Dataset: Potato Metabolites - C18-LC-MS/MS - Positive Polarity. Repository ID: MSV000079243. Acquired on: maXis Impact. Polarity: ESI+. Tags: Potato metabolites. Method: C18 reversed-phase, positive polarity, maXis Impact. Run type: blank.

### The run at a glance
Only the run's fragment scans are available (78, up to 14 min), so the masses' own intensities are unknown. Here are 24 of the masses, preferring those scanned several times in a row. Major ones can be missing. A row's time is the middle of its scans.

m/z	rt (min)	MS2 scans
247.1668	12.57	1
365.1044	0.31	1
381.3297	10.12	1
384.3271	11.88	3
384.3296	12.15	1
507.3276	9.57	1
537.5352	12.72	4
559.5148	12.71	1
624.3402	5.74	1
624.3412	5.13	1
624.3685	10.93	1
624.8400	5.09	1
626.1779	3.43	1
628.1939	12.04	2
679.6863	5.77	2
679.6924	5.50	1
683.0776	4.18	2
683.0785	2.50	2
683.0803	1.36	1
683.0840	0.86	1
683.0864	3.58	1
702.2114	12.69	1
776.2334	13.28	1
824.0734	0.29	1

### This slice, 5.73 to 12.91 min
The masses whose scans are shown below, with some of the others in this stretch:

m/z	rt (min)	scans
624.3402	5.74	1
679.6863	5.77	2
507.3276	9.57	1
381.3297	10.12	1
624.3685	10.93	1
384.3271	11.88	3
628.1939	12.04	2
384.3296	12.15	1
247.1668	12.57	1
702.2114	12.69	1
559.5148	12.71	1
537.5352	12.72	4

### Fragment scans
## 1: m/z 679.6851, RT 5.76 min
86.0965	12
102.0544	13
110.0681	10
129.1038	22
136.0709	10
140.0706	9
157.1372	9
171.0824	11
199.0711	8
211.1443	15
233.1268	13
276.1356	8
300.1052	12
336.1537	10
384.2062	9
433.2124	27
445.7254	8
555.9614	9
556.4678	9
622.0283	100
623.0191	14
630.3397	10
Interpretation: Low-mass fragments fit 102.0544 C4H8NO2+, 86.0965 C5H12N+.

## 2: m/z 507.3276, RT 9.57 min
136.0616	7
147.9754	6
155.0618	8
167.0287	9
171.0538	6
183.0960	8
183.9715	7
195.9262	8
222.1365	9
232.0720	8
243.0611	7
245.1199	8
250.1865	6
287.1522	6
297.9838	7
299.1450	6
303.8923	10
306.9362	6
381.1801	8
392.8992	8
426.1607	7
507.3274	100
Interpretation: Ion formula probably C27H48NaO7+. Another ion of the same compound would help confirm this.

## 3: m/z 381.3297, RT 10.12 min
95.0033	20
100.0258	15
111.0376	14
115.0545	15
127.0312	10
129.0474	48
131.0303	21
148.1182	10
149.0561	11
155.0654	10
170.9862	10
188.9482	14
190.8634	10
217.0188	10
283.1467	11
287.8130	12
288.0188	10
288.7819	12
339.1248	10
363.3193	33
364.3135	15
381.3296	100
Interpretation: Losses from the precursor: H2O to 363.3193. Low-mass fragments fit 115.0545 C9H7+.

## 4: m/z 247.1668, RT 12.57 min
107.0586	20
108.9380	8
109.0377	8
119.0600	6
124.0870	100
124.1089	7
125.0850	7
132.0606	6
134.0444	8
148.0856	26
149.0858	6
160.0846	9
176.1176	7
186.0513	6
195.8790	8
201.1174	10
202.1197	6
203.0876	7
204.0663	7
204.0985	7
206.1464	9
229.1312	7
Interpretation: Composition C12H19N6+; not identified further. A better scan would help confirm this.
Annotated peaks: 176.1176 = C10H14N3+ (loss of C2H5N3) | 148.0856 = C8H10N3+ (loss of C4H9N3) | 124.0870 = C6H10N3+ | 119.0600 = C7H7N2+

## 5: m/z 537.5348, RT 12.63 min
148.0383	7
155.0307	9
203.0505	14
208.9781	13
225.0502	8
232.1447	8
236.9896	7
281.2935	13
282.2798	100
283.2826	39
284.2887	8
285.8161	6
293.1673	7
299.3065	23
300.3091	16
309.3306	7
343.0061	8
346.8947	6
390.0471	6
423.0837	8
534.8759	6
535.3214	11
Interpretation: Likely formula C34H68N2O2 ([M+H]+, ion C34H69N2O2+). Class: Fatty Acyls.
Annotated peaks: 299.3065 = C18H39N2O+ | 282.2798 = C18H36NO+ | 281.2935 = C18H37N2+
Possible structures for C34H68N2O2 [M+H]+ (probability): N-[2-(hexadecanoylamino)ethyl]hexadecanamide, CCCCCCCCCCCCCCCC(=O)NCCNC(=O)CCCCCCCCCCCCCCC: 0.35 | 2-hexyl-N-[2-(2-hexyldecanoylamino)ethyl]decanamide, CCCCCCCCC(CCCCCC)C(=O)NCCNC(=O)C(CCCCCC)CCCCCCCC: 0.05 | other: 0.60

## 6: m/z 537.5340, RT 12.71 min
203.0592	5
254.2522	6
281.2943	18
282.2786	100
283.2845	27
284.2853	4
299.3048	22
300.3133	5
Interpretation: Tentatively N-[2-(hexadecanoylamino)ethyl]hexadecanamide, CCCCCCCCCCCCCCCC(=O)NCCNC(=O)CCCCCCCCCCCCCCC or a related isomer (C34H68N2O2, [M+H]+). Class: Fatty Acyls.
Annotated peaks: 299.3048 = C18H39N2O+ | 282.2786 = C18H36NO+ | 281.2943 = C18H37N2+

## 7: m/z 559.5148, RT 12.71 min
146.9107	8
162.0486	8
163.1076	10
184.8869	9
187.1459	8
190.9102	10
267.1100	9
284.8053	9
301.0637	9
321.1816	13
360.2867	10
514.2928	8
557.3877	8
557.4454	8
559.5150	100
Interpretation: Appears at about the same time as scan 6, and the two masses fit one molecule, C34H68N2O2, as [M+H]+ there and [M+Na]+ here. The ion is then C34H68N2NaO2+.

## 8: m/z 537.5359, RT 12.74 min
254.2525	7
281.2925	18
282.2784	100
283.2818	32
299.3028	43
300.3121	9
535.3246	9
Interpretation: Tentatively N-[2-(hexadecanoylamino)ethyl]hexadecanamide, CCCCCCCCCCCCCCCC(=O)NCCNC(=O)CCCCCCCCCCCCCCC or a related isomer (C34H68N2O2, [M+H]+). A better scan would help confirm this.
Annotated peaks: 282.2784 = C18H36NO+

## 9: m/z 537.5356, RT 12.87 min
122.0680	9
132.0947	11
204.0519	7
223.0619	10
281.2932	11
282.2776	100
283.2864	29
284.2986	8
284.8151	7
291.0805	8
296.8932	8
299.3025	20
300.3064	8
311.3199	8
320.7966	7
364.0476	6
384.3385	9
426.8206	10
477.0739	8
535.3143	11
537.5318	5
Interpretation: Likely formula C34H68N2O2 ([M+H]+, ion C34H69N2O2+). A better scan would help confirm this.
Annotated peaks: 537.5318 = precursor | 282.2776 = C18H36NO+ | 281.2932 = C18H37N2+
Possible structures for C34H68N2O2 [M+H]+ (probability): N-[2-(hexadecanoylamino)ethyl]hexadecanamide, CCCCCCCCCCCCCCCC(=O)NCCNC(=O)CCCCCCCCCCCCCCC: 0.28 | 2-hexyl-N-[2-(2-hexyldecanoylamino)ethyl]decanamide, CCCCCCCCC(CCCCCC)C(=O)NCCNC(=O)C(CCCCCC)CCCCCCCC: 0.03 | other: 0.69

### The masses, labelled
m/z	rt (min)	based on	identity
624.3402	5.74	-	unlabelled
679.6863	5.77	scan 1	unlabelled
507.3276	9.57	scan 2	tentatively C27H48NaO7+
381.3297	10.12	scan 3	unlabelled
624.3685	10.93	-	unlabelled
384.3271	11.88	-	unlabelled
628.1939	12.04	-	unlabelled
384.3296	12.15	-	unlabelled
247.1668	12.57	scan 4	probably C12H19N6+
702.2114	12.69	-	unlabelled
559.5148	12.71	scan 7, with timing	probably [M+Na]+ of the molecule that gives 537.5352 (tentatively N-[2-(hexadecanoylamino)ethyl]hexadecanamide or an isomer), usually a lab contaminant
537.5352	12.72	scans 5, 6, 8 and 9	tentatively N-[2-(hexadecanoylamino)ethyl]hexadecanamide or an isomer, C34H68N2O2 [M+H]+, usually a lab contaminant

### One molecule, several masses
- At 12.72 min, 2 masses probably come from one molecule, tentatively N-[2-(hexadecanoylamino)ethyl]hexadecanamide or an isomer (C34H68N2O2), usually a lab contaminant: 537.5352 [M+H]+ and 559.5148 [M+Na]+.